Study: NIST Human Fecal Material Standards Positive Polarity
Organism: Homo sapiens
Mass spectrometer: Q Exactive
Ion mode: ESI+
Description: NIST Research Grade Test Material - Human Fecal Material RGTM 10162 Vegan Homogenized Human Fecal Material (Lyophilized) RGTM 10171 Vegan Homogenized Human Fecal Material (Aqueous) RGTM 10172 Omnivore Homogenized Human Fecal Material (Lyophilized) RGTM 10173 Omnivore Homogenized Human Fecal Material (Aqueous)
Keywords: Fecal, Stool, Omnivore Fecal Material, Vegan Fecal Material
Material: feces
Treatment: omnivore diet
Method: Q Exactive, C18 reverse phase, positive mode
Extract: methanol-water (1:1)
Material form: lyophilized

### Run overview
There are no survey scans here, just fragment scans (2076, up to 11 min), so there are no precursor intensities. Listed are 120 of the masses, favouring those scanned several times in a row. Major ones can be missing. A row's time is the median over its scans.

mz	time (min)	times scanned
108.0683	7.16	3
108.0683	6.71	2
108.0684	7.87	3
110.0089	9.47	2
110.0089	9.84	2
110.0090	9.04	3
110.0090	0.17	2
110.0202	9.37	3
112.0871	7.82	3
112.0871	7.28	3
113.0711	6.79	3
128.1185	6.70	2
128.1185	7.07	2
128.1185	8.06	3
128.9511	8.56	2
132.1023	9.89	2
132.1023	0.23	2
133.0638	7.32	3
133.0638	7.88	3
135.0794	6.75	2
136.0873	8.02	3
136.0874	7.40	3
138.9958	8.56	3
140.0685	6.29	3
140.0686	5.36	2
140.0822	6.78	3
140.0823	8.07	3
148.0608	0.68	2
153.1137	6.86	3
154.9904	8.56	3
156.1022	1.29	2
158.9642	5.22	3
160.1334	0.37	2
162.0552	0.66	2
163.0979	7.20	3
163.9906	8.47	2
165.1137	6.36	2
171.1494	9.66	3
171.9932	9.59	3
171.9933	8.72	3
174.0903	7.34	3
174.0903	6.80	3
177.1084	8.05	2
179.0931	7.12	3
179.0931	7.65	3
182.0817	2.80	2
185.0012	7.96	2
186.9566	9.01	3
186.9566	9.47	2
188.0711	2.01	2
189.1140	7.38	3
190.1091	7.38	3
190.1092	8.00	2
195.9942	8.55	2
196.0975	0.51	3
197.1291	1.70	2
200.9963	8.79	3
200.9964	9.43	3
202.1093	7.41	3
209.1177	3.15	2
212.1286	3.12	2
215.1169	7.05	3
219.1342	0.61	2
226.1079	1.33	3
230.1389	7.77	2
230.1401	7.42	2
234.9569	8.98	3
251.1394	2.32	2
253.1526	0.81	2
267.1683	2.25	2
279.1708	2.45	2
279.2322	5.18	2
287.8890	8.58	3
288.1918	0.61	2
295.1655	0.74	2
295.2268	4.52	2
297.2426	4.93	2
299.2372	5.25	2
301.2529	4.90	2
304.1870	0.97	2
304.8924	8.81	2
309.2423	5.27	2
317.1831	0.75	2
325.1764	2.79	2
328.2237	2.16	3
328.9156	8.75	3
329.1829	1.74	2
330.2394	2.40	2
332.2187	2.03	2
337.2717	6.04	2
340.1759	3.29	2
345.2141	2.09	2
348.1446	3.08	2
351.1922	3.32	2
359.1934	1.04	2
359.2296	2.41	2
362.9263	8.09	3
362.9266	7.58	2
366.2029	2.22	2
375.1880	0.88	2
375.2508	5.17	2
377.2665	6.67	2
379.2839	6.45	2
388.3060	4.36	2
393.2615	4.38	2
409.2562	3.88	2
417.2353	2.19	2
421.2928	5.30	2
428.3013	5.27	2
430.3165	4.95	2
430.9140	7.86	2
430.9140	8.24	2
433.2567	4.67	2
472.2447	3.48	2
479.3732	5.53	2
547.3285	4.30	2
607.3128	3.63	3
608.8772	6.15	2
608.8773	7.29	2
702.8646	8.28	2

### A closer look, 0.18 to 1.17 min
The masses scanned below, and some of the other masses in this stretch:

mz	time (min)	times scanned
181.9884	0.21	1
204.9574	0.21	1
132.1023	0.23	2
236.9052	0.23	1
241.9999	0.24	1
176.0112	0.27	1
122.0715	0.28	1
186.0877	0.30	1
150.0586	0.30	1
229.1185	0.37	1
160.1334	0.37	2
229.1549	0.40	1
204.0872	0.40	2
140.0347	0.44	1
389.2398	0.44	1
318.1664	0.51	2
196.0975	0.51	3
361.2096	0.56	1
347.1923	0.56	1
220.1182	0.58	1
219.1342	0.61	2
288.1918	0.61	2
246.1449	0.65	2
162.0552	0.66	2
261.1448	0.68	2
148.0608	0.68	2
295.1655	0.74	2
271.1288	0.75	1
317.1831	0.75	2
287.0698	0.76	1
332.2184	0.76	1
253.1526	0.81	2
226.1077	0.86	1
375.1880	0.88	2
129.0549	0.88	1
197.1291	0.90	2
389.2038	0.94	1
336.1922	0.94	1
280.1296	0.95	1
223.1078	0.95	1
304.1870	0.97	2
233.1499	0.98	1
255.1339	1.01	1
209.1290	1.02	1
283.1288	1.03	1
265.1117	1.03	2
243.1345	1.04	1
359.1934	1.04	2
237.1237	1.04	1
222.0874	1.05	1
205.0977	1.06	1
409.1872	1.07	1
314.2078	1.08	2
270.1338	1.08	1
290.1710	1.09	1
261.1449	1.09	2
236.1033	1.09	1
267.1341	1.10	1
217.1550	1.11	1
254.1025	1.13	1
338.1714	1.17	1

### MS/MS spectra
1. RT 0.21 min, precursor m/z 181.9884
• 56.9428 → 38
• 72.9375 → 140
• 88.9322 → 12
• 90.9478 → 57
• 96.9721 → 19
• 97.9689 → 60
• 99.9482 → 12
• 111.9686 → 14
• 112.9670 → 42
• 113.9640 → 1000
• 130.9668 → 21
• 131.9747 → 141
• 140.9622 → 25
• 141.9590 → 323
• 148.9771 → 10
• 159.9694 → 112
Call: Likely inorganic or metal-containing ion.

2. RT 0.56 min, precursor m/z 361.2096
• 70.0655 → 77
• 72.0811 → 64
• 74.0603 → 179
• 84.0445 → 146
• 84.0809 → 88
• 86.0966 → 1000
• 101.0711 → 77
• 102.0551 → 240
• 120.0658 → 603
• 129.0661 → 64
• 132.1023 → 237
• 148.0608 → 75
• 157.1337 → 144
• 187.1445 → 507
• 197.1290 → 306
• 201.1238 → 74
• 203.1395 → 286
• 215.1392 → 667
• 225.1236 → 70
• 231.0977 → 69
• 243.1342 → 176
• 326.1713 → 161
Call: [M+H]+ of C15H28N4O6; a weak lead is Leu-Gln-Thr, CC(C)CC(N)C(=O)NC(CCC(N)=O)C(=O)NC(C(=O)O)C(C)O or something close to it.
Peak formulas, by exact mass:
- 70.0655 C4H8N+
- 72.0811 C4H10N+
- 74.0603 C3H8NO+
- 84.0445 C4H6NO+
- 84.0809 C5H10N+
- 86.0966 C5H12N+
- 101.0711 C4H9N2O+
- 102.0551 C4H8NO2+
- 120.0658 C4H10NO3+
- 129.0661 C5H9N2O2+
- 132.1023 C6H14NO2+
- 148.0608 C5H10NO4+
- 157.1337 C8H17N2O+
- 187.1445 C9H19N2O2+ (loss of C6H10N2O4)
- 197.1290 C10H17N2O2+ (loss of C5H12N2O4)
- 201.1238 C9H17N2O3+ (loss of C6H12N2O3)
- 203.1395 C9H19N2O3+ (loss of C6H10N2O3)
- 215.1392 C10H19N2O3+ (loss of C5H10N2O3)
- 225.1236 C11H17N2O3+ (loss of C4H12N2O3)
- 231.0977 C9H15N2O5+ (loss of C6H14N2O)
- 243.1342 C11H19N2O4+ (loss of C4H10N2O2)
- 326.1713 C15H24N3O5+ (loss of H2O + NH3)
Ranked candidates for C15H28N4O6 [M+H]+:
- Leu-Gln-Thr, CC(C)CC(N)C(=O)NC(CCC(N)=O)C(=O)NC(C(=O)O)C(C)O (32%)
- Leu-Thr-Gln, CC(C)CC(N)C(=O)NC(C(=O)NC(CCC(N)=O)C(=O)O)C(C)O (5%)
- Ile-Gln-Thr, CCC(C)C(N)C(=O)NC(CCC(N)=O)C(=O)NC(C(=O)O)C(C)O (5%)
- none of these (58%)

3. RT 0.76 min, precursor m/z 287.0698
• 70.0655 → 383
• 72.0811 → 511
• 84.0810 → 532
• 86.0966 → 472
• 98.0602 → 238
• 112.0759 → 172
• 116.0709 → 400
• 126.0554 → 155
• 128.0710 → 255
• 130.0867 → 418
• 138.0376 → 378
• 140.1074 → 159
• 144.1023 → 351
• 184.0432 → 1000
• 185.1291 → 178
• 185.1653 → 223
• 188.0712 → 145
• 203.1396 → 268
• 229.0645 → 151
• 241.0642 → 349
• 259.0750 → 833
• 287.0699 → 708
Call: Ion formula probably C11H15N2O5S+.
Peak formulas, by exact mass:
- 70.0655 C4H8N+
- 72.0811 C4H10N+
- 84.0810 C5H10N+
- 86.0966 C5H12N+
- 98.0602 C5H8NO+ (loss of C6H7NO4S)
- 112.0759 C6H10NO+ (loss of C5H5NO4S)
- 116.0709 C5H10NO2+ (loss of C6H5NO3S)
- 126.0554 C6H8NO2+ (loss of C5H7NO3S)
- 128.0710 C6H10NO2+ (loss of C5H5NO3S)
- 130.0867 C6H12NO2+ (loss of C5H3NO3S)
- 138.0376 C7H8NS+ (loss of C4H7NO5)
- 140.1074 C8H14NO+ (loss of C3HNO4S)
- 184.0432 C8H10NO2S+ (loss of C3H5NO3)
- 188.0712 C11H10NO2+
- 229.0645 C9H13N2O3S+ (loss of C2H2O2)
- 241.0642 C10H13N2O3S+ (loss of CH2O2)
- 259.0750 C10H15N2O4S+ (loss of CO)
- 287.0699 precursor

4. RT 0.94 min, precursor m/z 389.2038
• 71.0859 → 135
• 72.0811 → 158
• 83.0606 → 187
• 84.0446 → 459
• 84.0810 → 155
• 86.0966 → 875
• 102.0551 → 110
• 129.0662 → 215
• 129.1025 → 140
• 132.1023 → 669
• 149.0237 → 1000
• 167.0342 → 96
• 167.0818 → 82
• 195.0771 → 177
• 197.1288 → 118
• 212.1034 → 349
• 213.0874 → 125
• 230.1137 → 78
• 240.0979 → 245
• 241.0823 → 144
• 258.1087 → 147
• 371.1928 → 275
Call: Likely formula C16H28N4O7 ([M+H]+, ion C16H29N4O7+).
Peak formulas, by exact mass:
- 71.0859 C5H11+
- 72.0811 C4H10N+
- 83.0606 C4H7N2+
- 84.0446 C4H6NO+
- 84.0810 C5H10N+
- 86.0966 C5H12N+
- 102.0551 C4H8NO2+
- 129.0662 C5H9N2O2+
- 129.1025 C6H13N2O+
- 132.1023 C6H14NO2+
- 149.0237 C8H5O3+
- 167.0342 C8H7O4+
- 167.0818 C8H11N2O2+
- 195.0771 C9H11N2O3+ (loss of C7H18N2O4)
- 197.1288 C10H17N2O2+ (loss of C6H12N2O5)
- 212.1034 C9H14N3O3+ (loss of C7H15NO4)
- 213.0874 C9H13N2O4+ (loss of C7H16N2O3)
- 230.1137 C9H16N3O4+ (loss of C7H13NO3)
- 240.0979 C10H14N3O4+ (loss of C6H15NO3)
- 241.0823 C10H13N2O5+ (loss of C6H16N2O2)
- 258.1087 C10H16N3O5+ (loss of C6H13NO2)
- 371.1928 C16H27N4O6+ (loss of H2O)
Ranked candidates for C16H28N4O7 [M+H]+:
- Glu-Gln-Leu, CC(C)CC(NC(=O)C(CCC(N)=O)NC(=O)C(N)CCC(=O)O)C(=O)O (18%)
- Gln-Glu-Leu, CC(C)CC(NC(=O)C(CCC(=O)O)NC(=O)C(N)CCC(N)=O)C(=O)O (6%)
- Glu-Gln-Ile, CCC(C)C(NC(=O)C(CCC(N)=O)NC(=O)C(N)CCC(=O)O)C(=O)O (4%)
- none of these (72%)

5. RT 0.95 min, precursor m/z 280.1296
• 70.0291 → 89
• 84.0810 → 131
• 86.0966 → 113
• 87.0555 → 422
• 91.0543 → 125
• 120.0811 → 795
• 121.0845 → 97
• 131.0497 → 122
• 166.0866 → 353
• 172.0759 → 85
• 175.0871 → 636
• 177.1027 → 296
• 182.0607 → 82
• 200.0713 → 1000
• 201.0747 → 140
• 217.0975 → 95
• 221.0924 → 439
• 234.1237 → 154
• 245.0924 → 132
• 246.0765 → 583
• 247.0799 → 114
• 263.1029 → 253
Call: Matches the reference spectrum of asparaginyl-phenylalanine. Formula C13H17N3O4, ion [M+H]+, structure NC(=O)CC(N)C(=O)NC(Cc1ccccc1)C(=O)O.
Peak formulas, by exact mass:
- 70.0291 C3H4NO+
- 84.0810 C5H10N+ (loss of C8H8N2O4)
- 86.0966 C5H12N+ (loss of C8H6N2O4)
- 87.0555 C3H7N2O+ (loss of C10H11NO3)
- 91.0543 C7H7+ benzyl/tropylium
- 120.0811 C8H10N+ phenylalanine immonium
- 131.0497 C9H7O+ (loss of C4H11N3O3)
- 166.0866 C9H12NO2+ (loss of C4H6N2O2)
- 172.0759 C11H10NO+ (loss of C2H8N2O3)
- 175.0871 C10H11N2O+ (loss of C3H7NO3)
- 177.1027 C10H13N2O+ (loss of C3H5NO3)
- 182.0607 C12H8NO+
- 200.0713 C12H10NO2+
- 217.0975 C12H13N2O2+ (loss of CH5NO2)
- 221.0924 C11H13N2O3+ (loss of C2H5NO)
- 234.1237 C12H16N3O2+ (loss of CH2O2)
- 245.0924 C13H13N2O3+ (loss of H2O + NH3)
- 263.1029 C13H15N2O4+ (loss of NH3)

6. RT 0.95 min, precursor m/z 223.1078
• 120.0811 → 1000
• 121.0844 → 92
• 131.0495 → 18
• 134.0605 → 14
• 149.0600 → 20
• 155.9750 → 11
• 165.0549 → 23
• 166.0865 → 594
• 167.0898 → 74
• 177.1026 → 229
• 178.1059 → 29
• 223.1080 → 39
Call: Neutral formula C11H14N2O3 ([M+H]+); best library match Glycyl-L-phenylalanine, SMILES NCC(=O)NC(Cc1ccccc1)C(=O)O.
Peak formulas, by exact mass:
- 120.0811 C8H10N+ phenylalanine immonium
- 131.0495 C9H7O+ (loss of C2H8N2O2)
- 149.0600 C9H9O2+ (loss of C2H6N2O)
- 165.0549 C9H9O3+ (loss of C2H6N2)
- 166.0865 C9H12NO2+ (loss of C2H3NO)
- 177.1026 C10H13N2O+ (loss of CH2O2)
- 223.1080 precursor

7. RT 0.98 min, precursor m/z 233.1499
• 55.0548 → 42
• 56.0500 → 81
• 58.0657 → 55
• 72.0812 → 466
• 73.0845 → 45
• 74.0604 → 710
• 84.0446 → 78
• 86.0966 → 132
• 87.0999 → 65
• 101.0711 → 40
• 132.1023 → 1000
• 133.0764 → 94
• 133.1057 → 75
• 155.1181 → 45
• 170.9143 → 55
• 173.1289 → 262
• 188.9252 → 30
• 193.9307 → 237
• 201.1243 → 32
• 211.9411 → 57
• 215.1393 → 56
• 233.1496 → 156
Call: Likely formula C10H20N2O4 ([M+H]+, ion C10H21N2O4+).
Peak formulas, by exact mass:
- 55.0548 C4H7+ (loss of C6H14N2O4)
- 56.0500 C3H6N+ (loss of C7H15NO4)
- 58.0657 C3H8N+ (loss of C7H13NO4)
- 72.0812 C4H10N+ (loss of C6H11NO4)
- 74.0604 C3H8NO+ (loss of C7H13NO3)
- 84.0446 C4H6NO+ (loss of C6H15NO3)
- 86.0966 C5H12N+ (loss of C5H9NO4)
- 132.1023 C6H14NO2+ (loss of C4H7NO2)
- 133.0764 C8H9N2+
- 155.1181 C8H15N2O+ (loss of C2H6O3)
- 173.1289 C8H17N2O2+ (loss of C2H4O2)
- 215.1393 C10H19N2O3+ (loss of H2O)
- 233.1496 precursor
Ranked candidates for C10H20N2O4 [M+H]+:
- COC(=O)C(NC(=O)C(N)C(C)O)C(C)C (in silico) (23%)
- none of these (77%)

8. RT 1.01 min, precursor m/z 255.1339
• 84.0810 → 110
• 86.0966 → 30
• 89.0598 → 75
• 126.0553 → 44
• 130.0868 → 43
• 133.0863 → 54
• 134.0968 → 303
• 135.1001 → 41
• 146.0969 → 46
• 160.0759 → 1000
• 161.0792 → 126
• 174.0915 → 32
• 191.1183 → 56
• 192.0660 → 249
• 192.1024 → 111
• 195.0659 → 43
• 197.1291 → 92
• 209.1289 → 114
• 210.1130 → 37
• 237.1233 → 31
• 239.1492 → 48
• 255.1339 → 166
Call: Ion formula probably C12H19N2O4+.
Peak formulas, by exact mass:
- 84.0810 C5H10N+ (loss of C7H9NO4)
- 89.0598 C4H9O2+ (loss of C8H10N2O2)
- 126.0553 C6H8NO2+ (loss of C6H11NO2)
- 130.0868 C6H12NO2+ (loss of C6H7NO2)
- 133.0863 C6H13O3+ (loss of C6H6N2O)
- 134.0968 C9H12N+ (loss of C3H7NO4)
- 146.0969 C10H12N+ (loss of C2H7NO4)
- 160.0759 C10H10NO+
- 191.1183 C11H15N2O+ (loss of CH2O2 + H2O)
- 192.0660 C10H10NO3+
- 192.1024 C11H14NO2+ (loss of CH5NO2)
- 195.0659 C10H11O4+ (loss of C2H8N2)
- 197.1291 C10H17N2O2+ (loss of C2H2O2)
- 209.1289 C11H17N2O2+ (loss of CH2O2)
- 255.1339 precursor

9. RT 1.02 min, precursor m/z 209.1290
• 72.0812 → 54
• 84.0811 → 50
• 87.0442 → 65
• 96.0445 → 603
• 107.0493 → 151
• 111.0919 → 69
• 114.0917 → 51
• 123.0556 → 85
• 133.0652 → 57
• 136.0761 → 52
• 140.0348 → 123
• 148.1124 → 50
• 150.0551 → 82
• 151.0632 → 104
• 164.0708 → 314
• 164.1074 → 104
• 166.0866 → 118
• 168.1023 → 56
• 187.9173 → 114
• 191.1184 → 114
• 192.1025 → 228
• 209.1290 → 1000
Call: Ion formula probably C11H17N2O2+.
Peak formulas, by exact mass:
- 72.0812 C4H10N+ (loss of C7H7NO2)
- 84.0811 C5H10N+ (loss of C6H7NO2)
- 87.0442 C4H7O2+ (loss of C7H10N2)
- 96.0445 C5H6NO+ (loss of C6H11NO)
- 107.0493 C7H7O+ (loss of C4H10N2O)
- 111.0919 C6H11N2+ (loss of C5H6O2)
- 114.0917 C6H12NO+ (loss of C5H5NO)
- 123.0556 C6H7N2O+ (loss of C5H10O)
- 133.0652 C9H9O+ (loss of C2H8N2O)
- 136.0761 C8H10NO+ (loss of C3H7NO)
- 148.1124 C10H14N+ (loss of CH3NO2)
- 150.0551 C8H8NO2+ (loss of C3H9N)
- 151.0632 C8H9NO2+•
- 164.0708 C9H10NO2+ (loss of C2H7N)
- 164.1074 C10H14NO+ (loss of CH3NO)
- 166.0866 C9H12NO2+ (loss of C2H5N)
- 168.1023 C9H14NO2+ (loss of C2H3N)
- 191.1184 C11H15N2O+ (loss of H2O)
- 192.1025 C11H14NO2+ (loss of NH3)
- 209.1290 precursor

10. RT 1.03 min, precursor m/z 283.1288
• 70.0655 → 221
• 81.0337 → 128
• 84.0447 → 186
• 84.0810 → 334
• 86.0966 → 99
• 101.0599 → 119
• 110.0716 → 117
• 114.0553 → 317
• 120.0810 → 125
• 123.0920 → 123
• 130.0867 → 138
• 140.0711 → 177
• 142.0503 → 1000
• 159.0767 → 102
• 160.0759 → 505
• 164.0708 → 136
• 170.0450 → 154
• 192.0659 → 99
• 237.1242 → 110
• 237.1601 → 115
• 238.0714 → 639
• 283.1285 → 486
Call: Composition C13H19N2O5+; not identified further.
Peak formulas, by exact mass:
- 70.0655 C4H8N+
- 81.0337 C5H5O+
- 84.0447 C4H6NO+ (loss of C9H13NO4)
- 84.0810 C5H10N+ (loss of C8H9NO5)
- 86.0966 C5H12N+ (loss of C8H7NO5)
- 101.0599 C5H9O2+ (loss of C8H10N2O3)
- 114.0553 C5H8NO2+ (loss of C8H11NO3)
- 120.0810 C8H10N+ (loss of C5H9NO5)
- 123.0920 C7H11N2+ (loss of C6H8O5)
- 130.0867 C6H12NO2+ (loss of C7H7NO3)
- 140.0711 C7H10NO2+ (loss of C6H9NO3)
- 142.0503 C6H8NO3+ (loss of C7H11NO2)
- 159.0767 C6H11N2O3+ (loss of C7H8O2)
- 160.0759 C10H10NO+ (loss of C3H9NO4)
- 164.0708 C9H10NO2+ (loss of C4H9NO3)
- 170.0450 C7H8NO4+ (loss of C6H11NO)
- 192.0659 C10H10NO3+ (loss of C3H9NO2)
- 237.1242 C12H17N2O3+ (loss of CH2O2)
- 238.0714 C11H12NO5+ (loss of C2H7N)
- 283.1285 precursor

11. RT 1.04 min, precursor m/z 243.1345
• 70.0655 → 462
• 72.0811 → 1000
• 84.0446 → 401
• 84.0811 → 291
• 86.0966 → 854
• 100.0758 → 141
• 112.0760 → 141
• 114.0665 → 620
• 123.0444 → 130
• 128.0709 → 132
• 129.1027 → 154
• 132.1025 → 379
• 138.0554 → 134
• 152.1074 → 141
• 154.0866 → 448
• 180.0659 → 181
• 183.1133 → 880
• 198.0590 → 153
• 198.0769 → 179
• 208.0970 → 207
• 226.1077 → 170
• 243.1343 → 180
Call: Likely formula C11H18N2O4 ([M+H]+, ion C11H19N2O4+).
Peak formulas, by exact mass:
- 70.0655 C4H8N+ (loss of C7H11NO4)
- 72.0811 C4H10N+ (loss of C7H9NO4)
- 84.0446 C4H6NO+ (loss of C7H13NO3)
- 84.0811 C5H10N+ (loss of C6H9NO4)
- 86.0966 C5H12N+ (loss of C6H7NO4)
- 100.0758 C5H10NO+ (loss of C6H9NO3)
- 112.0760 C6H10NO+ (loss of C5H9NO3)
- 123.0444 C7H7O2+ (loss of C4H12N2O2)
- 128.0709 C6H10NO2+ (loss of C5H9NO2)
- 129.1027 C6H13N2O+ (loss of C5H6O3)
- 132.1025 C6H14NO2+ (loss of C5H5NO2)
- 138.0554 C7H8NO2+ (loss of C4H11NO2)
- 152.1074 C9H14NO+ (loss of C2H5NO3)
- 154.0866 C8H12NO2+ (loss of C3H7NO2)
- 180.0659 C9H10NO3+
- 183.1133 C9H15N2O2+ (loss of C2H4O2)
- 198.0769 C9H12NO4+ (loss of C2H7N)
- 208.0970 C11H14NO3+ (loss of H2O + NH3)
- 226.1077 C11H16NO4+ (loss of NH3)
- 243.1343 precursor

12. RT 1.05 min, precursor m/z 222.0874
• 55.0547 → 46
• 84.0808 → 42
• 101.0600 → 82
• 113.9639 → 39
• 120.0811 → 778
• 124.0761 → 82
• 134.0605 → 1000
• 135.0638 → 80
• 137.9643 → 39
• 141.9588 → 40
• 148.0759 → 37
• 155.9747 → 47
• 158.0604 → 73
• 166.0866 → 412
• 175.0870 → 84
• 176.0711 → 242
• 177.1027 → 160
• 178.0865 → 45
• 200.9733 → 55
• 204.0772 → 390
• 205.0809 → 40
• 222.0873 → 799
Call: Ion formula probably C10H12N3O3+.
Peak formulas, by exact mass:
- 55.0547 C4H7+ (loss of C6H5N3O3)
- 101.0600 C5H9O2+ (loss of C5H3N3O)
- 120.0811 C8H10N+ (loss of C2H2N2O3)
- 124.0761 C7H10NO+ (loss of C3H2N2O2)
- 134.0605 C8H8NO+ (loss of C2H4N2O2)
- 166.0866 C9H12NO2+ (loss of CN2O)
- 204.0772 C10H10N3O2+ (loss of H2O)
- 222.0873 precursor

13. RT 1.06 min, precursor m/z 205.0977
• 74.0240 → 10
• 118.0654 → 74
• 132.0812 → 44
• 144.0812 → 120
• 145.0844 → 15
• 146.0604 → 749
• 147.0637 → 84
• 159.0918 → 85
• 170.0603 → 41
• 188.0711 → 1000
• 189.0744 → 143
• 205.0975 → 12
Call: Neutral formula C11H12N2O2 ([M+H]+); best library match Tryptophan, SMILES NC(Cc1c[nH]c2ccccc12)C(=O)O. The spectrum does not separate it from O=C(O)CNCc1c[nH]c2ccccc12.
Peak formulas, by exact mass:
- 74.0240 C2H4NO2+ (loss of C9H9N)
- 118.0654 C8H8N+ (loss of C3H5NO2)
- 132.0812 C9H10N+ (loss of C2H3NO2)
- 144.0812 C10H10N+ (loss of CH3NO2)
- 146.0604 C9H8NO+ (loss of C2H5NO)
- 159.0918 C10H11N2+ (loss of CH2O2)
- 170.0603 C11H8NO+ (loss of H2O + NH3)
- 188.0711 C11H10NO2+ (loss of NH3)
- 205.0975 precursor

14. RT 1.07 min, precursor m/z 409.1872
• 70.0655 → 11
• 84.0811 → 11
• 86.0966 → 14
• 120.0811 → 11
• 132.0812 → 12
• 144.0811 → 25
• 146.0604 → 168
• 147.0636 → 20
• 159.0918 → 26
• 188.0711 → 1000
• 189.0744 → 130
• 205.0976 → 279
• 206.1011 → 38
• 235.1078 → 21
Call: Comes out with scan 13, and together they fit one molecule, C11H12N2O2, as [M+H]+ there and [2M+H]+ here. So this ion is probably C22H25N4O4+.
Peak formulas, by exact mass:
- 146.0604 C9H8NO+
- 188.0711 C11H10NO2+
- 205.0976 C11H13N2O2+

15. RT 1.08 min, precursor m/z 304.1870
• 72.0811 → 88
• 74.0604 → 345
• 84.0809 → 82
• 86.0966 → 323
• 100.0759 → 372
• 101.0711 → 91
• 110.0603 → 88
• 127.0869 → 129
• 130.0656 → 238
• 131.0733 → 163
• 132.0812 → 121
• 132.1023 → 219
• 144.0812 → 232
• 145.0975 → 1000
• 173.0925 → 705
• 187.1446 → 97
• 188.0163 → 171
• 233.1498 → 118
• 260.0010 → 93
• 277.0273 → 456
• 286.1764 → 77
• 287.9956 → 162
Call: Likely formula C13H25N3O5 ([M+H]+, ion C13H26N3O5+).
Peak formulas, by exact mass:
- 72.0811 C4H10N+
- 74.0604 C3H8NO+
- 84.0809 C5H10N+
- 86.0966 C5H12N+
- 100.0759 C5H10NO+
- 101.0711 C4H9N2O+
- 110.0603 C6H8NO+ (loss of C7H18N2O4)
- 127.0869 C6H11N2O+ (loss of C7H15NO4)
- 130.0656 C9H8N+
- 131.0733 C9H9N+•
- 132.0812 C9H10N+
- 132.1023 C6H14NO2+ (loss of C7H12N2O3)
- 144.0812 C10H10N+
- 145.0975 C6H13N2O2+ (loss of C7H13NO3)
- 173.0925 C7H13N2O3+ (loss of C6H13NO2)
- 187.1446 C9H19N2O2+ (loss of C4H7NO3)
- 233.1498 C10H21N2O4+ (loss of C3H5NO)
- 286.1764 C13H24N3O4+ (loss of H2O)
Ranked candidates for C13H25N3O5 [M+H]+:
- Ala-Thr-Leu, CC(C)CC(NC(=O)C(NC(=O)C(C)N)C(C)O)C(=O)O (8%)
- Ala-Thr-Ile, CCC(C)C(NC(=O)C(NC(=O)C(C)N)C(C)O)C(=O)O (5%)
- none of these (87%)

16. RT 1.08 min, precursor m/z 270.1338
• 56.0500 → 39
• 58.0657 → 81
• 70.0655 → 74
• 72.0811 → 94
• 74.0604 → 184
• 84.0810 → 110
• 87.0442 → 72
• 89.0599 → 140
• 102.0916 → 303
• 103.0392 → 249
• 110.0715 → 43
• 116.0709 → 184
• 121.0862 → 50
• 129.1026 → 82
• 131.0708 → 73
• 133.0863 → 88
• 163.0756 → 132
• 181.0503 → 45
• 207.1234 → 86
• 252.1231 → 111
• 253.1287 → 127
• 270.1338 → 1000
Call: Likely formula C13H19NO5 ([M+H]+, ion C13H20NO5+).
Peak formulas, by exact mass:
- 56.0500 C3H6N+
- 58.0657 C3H8N+
- 70.0655 C4H8N+
- 72.0811 C4H10N+ (loss of C9H10O5)
- 74.0604 C3H8NO+ (loss of C10H12O4)
- 84.0810 C5H10N+ (loss of C8H10O5)
- 87.0442 C4H7O2+ (loss of C9H13NO3)
- 89.0599 C4H9O2+ (loss of C9H11NO3)
- 102.0916 C5H12NO+ (loss of C8H8O4)
- 103.0392 C4H7O3+ (loss of C9H13NO2)
- 116.0709 C5H10NO2+ (loss of C8H10O3)
- 121.0862 C5H13O3+ (loss of C8H7NO2)
- 131.0708 C6H11O3+ (loss of C7H9NO2)
- 133.0863 C6H13O3+ (loss of C7H7NO2)
- 163.0756 C10H11O2+ (loss of C3H9NO3)
- 181.0503 C9H9O4+ (loss of C4H11NO)
- 252.1231 C13H18NO4+ (loss of H2O)
- 270.1338 precursor

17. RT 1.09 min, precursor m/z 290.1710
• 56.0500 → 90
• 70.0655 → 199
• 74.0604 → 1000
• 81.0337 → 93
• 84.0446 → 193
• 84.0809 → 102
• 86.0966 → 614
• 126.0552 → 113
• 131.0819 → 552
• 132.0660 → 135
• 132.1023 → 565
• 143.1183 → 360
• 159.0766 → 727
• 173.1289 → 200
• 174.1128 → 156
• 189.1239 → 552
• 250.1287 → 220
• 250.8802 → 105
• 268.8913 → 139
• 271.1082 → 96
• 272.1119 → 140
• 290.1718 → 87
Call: Likely formula C12H23N3O5 ([M+H]+, ion C12H24N3O5+).
Peak formulas, by exact mass:
- 56.0500 C3H6N+
- 70.0655 C4H8N+
- 74.0604 C3H8NO+
- 81.0337 C5H5O+
- 84.0446 C4H6NO+
- 84.0809 C5H10N+
- 86.0966 C5H12N+
- 126.0552 C6H8NO2+ (loss of C6H16N2O3)
- 131.0819 C5H11N2O2+ (loss of C7H13NO3)
- 132.0660 C5H10NO3+ (loss of C7H14N2O2)
- 132.1023 C6H14NO2+ (loss of C6H10N2O3)
- 143.1183 C7H15N2O+ (loss of C5H9NO4)
- 159.0766 C6H11N2O3+ (loss of C6H13NO2)
- 173.1289 C8H17N2O2+ (loss of C4H7NO3)
- 174.1128 C8H16NO3+ (loss of C4H8N2O2)
- 189.1239 C8H17N2O3+ (loss of C4H7NO2)
- 290.1718 precursor
Ranked candidates for C12H23N3O5 [M+H]+:
- Thr-Gly-Leu, CC(C)CC(NC(=O)CNC(=O)C(N)C(C)O)C(=O)O (29%)
- Thr-Gly-Ile, CCC(C)C(NC(=O)CNC(=O)C(N)C(C)O)C(=O)O (13%)
- none of these (58%)

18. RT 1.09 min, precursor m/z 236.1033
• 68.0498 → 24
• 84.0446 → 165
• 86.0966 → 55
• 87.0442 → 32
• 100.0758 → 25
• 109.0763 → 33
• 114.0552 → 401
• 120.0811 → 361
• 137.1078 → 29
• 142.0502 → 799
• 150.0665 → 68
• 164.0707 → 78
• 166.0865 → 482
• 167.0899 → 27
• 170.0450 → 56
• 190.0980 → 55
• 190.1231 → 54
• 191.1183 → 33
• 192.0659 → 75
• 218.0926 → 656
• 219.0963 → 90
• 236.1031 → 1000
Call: Likely formula C11H13N3O3 ([M+H]+, ion C11H14N3O3+).
Peak formulas, by exact mass:
- 84.0446 C4H6NO+ (loss of C7H8N2O2)
- 109.0763 C6H9N2+ (loss of C5H5NO3)
- 114.0552 C5H8NO2+ (loss of C6H6N2O)
- 120.0811 C8H10N+ (loss of C3H4N2O3)
- 142.0502 C6H8NO3+ (loss of C5H6N2)
- 150.0665 C7H8N3O+ (loss of C4H6O2)
- 164.0707 C9H10NO2+ (loss of C2H4N2O)
- 166.0865 C9H12NO2+ (loss of C2H2N2O)
- 190.0980 C10H12N3O+ (loss of CH2O2)
- 192.0659 C10H10NO3+ (loss of CH4N2)
- 218.0926 C11H12N3O2+ (loss of H2O)
- 236.1031 precursor
Ranked candidates for C11H13N3O3 [M+H]+:
- 4-[(2-oxo-1,3-dihydrobenzimidazol-5-yl)amino]butanoic acid, O=C(O)CCCNc1ccc2[nH]c(=O)[nH]c2c1 (17%)
- none of these (83%)

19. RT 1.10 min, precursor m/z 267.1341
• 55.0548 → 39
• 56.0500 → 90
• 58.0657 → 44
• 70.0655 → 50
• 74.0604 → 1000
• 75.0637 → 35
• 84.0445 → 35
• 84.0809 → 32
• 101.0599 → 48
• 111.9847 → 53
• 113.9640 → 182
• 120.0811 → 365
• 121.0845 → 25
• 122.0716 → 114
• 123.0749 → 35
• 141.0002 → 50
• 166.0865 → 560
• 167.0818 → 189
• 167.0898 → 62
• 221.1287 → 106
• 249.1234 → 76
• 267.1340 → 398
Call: Tentative: H-Thr-Phe-OH (C13H18N2O4, [M+H]+), CC(O)C(N)C(=O)NC(Cc1ccccc1)C(=O)O, or a close isomer.
Peak formulas, by exact mass:
- 56.0500 C3H6N+
- 58.0657 C3H8N+
- 70.0655 C4H8N+ (loss of C9H11NO4)
- 74.0604 C3H8NO+ (loss of C10H11NO3)
- 84.0445 C4H6NO+ (loss of C9H13NO3)
- 84.0809 C5H10N+ (loss of C8H9NO4)
- 120.0811 C8H10N+ (loss of C5H9NO4)
- 166.0865 C9H12NO2+ (loss of C4H7NO2)
- 221.1287 C12H17N2O2+ (loss of CH2O2)
- 249.1234 C13H17N2O3+ (loss of H2O)
- 267.1340 precursor

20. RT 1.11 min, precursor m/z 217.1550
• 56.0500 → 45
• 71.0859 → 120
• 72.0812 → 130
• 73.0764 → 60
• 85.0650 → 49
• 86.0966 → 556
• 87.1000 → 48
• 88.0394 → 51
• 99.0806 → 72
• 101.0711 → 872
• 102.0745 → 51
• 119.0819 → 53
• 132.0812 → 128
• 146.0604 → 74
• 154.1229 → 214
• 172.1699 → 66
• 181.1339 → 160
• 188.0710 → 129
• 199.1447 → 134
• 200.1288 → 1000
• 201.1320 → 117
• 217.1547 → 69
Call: Likely formula C10H20N2O3 ([M+H]+, ion C10H21N2O3+). Likely class: Carboxylic acids and derivatives.
Peak formulas, by exact mass:
- 56.0500 C3H6N+ (loss of C7H15NO3)
- 71.0859 C5H11+ (loss of C5H10N2O3)
- 72.0812 C4H10N+ (loss of C6H11NO3)
- 73.0764 C3H9N2+ (loss of C7H12O3)
- 85.0650 C5H9O+ (loss of C5H12N2O2)
- 86.0966 C5H12N+ (loss of C5H9NO3)
- 88.0394 C3H6NO2+ (loss of C7H15NO)
- 99.0806 C6H11O+ (loss of C4H10N2O2)
- 101.0711 C4H9N2O+ (loss of C6H12O2)
- 119.0819 C4H11N2O2+ (loss of C6H10O)
- 132.0812 C9H10N+
- 154.1229 C9H16NO+ (loss of CH5NO2)
- 181.1339 C10H17N2O+ (loss of 2 H2O)
- 199.1447 C10H19N2O2+ (loss of H2O)
- 200.1288 C10H18NO3+ (loss of NH3)
- 217.1547 precursor
Ranked candidates for C10H20N2O3 [M+H]+:
- CCCCCC(=O)NC(CCN)C(=O)O (in silico) (21%)
- none of these (79%)

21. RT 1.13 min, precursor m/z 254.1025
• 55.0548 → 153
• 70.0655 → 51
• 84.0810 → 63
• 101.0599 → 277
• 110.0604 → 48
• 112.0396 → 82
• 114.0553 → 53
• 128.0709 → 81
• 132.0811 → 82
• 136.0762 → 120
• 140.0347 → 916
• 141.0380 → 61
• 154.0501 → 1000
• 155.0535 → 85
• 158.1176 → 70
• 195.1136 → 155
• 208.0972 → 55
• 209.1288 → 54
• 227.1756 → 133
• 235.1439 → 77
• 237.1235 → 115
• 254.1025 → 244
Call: Likely formula C12H15NO5 ([M+H]+, ion C12H16NO5+).
Peak formulas, by exact mass:
- 55.0548 C4H7+ (loss of C8H9NO5)
- 70.0655 C4H8N+ (loss of C8H8O5)
- 84.0810 C5H10N+ (loss of C7H6O5)
- 101.0599 C5H9O2+ (loss of C7H7NO3)
- 110.0604 C6H8NO+ (loss of C6H8O4)
- 112.0396 C5H6NO2+ (loss of C7H10O3)
- 114.0553 C5H8NO2+ (loss of C7H8O3)
- 128.0709 C6H10NO2+ (loss of C6H6O3)
- 132.0811 C9H10N+ (loss of C3H6O5)
- 136.0762 C8H10NO+ (loss of C4H6O4)
- 140.0347 C6H6NO3+ (loss of C6H10O2)
- 154.0501 C7H8NO3+ (loss of C5H8O2)
- 208.0972 C11H14NO3+ (loss of CH2O2)
- 254.1025 precursor

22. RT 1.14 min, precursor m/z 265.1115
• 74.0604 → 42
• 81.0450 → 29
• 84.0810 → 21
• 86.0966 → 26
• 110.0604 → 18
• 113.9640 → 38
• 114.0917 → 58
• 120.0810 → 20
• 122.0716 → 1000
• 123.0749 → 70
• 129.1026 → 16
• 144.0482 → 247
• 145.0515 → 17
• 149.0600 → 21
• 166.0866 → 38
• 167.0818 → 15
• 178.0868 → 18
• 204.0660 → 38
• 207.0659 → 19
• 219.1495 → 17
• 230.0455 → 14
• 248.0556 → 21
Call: Composition C12H17N4OS+; not identified further. Likely class: Diazines.
Peak formulas, by exact mass:
- 74.0604 C3H8NO+ (loss of C9H9N3S)
- 114.0917 C6H12NO+ (loss of C6H5N3S)
- 122.0716 C6H8N3+ (loss of C6H9NOS)
- 144.0482 C6H10NOS+ (loss of C6H7N3)

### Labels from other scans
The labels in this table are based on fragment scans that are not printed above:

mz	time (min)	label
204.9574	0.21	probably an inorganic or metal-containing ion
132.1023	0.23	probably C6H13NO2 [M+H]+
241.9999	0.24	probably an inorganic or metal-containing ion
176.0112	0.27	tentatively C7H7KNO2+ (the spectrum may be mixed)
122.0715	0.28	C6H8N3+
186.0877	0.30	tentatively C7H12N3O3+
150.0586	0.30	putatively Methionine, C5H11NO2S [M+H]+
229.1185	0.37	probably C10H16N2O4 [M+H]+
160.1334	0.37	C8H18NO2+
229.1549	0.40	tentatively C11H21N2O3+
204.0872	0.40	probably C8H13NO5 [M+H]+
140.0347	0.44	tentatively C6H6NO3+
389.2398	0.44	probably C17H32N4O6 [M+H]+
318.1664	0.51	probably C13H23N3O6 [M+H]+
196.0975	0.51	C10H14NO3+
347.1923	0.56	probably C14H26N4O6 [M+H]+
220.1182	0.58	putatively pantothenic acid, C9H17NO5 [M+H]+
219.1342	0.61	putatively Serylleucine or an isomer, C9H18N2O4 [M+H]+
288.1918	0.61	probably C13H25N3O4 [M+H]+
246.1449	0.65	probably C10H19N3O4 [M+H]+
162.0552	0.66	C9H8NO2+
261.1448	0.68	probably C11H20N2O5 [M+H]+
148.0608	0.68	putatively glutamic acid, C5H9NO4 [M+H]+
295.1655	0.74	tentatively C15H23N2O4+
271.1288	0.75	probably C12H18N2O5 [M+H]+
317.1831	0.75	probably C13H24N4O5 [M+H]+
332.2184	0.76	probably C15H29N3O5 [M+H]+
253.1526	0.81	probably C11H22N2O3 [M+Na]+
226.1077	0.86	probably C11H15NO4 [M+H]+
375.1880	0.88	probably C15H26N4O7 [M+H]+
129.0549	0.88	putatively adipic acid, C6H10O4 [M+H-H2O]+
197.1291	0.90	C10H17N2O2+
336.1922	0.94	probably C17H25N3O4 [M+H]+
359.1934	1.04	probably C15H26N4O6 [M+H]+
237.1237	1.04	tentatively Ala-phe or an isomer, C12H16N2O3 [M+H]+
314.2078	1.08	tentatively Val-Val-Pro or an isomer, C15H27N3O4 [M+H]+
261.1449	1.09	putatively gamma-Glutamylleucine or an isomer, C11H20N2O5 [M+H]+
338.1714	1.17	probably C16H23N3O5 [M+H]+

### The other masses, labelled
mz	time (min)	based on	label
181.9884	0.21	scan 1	probably an inorganic or metal-containing ion
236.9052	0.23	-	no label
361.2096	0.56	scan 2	tentatively Leu-Gln-Thr or an isomer, C15H28N4O6 [M+H]+
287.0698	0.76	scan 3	tentatively C11H15N2O5S+
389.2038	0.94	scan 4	probably C16H28N4O7 [M+H]+
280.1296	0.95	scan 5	putatively asparaginyl-phenylalanine, C13H17N3O4 [M+H]+
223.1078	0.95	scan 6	putatively Glycyl-L-phenylalanine, C11H14N2O3 [M+H]+
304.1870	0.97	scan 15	probably C13H25N3O5 [M+H]+
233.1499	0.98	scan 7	probably C10H20N2O4 [M+H]+
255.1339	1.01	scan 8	tentatively C12H19N2O4+
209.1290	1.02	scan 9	tentatively C11H17N2O2+
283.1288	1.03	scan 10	C13H19N2O5+
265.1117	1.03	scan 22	C12H17N4OS+
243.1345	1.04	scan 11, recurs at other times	probably C11H18N2O4 [M+H]+ (perhaps background, or a peak's tail)
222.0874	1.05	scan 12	tentatively C10H12N3O3+
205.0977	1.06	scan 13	putatively Tryptophan or an isomer, C11H12N2O2 [M+H]+
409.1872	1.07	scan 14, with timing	probably [2M+H]+ of the molecule that gives 205.0977 (putatively Tryptophan or an isomer)
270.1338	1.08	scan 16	probably C13H19NO5 [M+H]+
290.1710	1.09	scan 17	probably C12H23N3O5 [M+H]+
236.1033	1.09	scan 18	probably C11H13N3O3 [M+H]+
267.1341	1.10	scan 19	tentatively H-Thr-Phe-OH or an isomer, C13H18N2O4 [M+H]+
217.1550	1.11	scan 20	probably C10H20N2O3 [M+H]+
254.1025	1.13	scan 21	probably C12H15NO5 [M+H]+

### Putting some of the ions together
- At 1.06 min, 2 masses probably come from one molecule, putatively Tryptophan or an isomer (C11H12N2O2): 205.0977 [M+H]+ and 409.1872 [2M+H]+.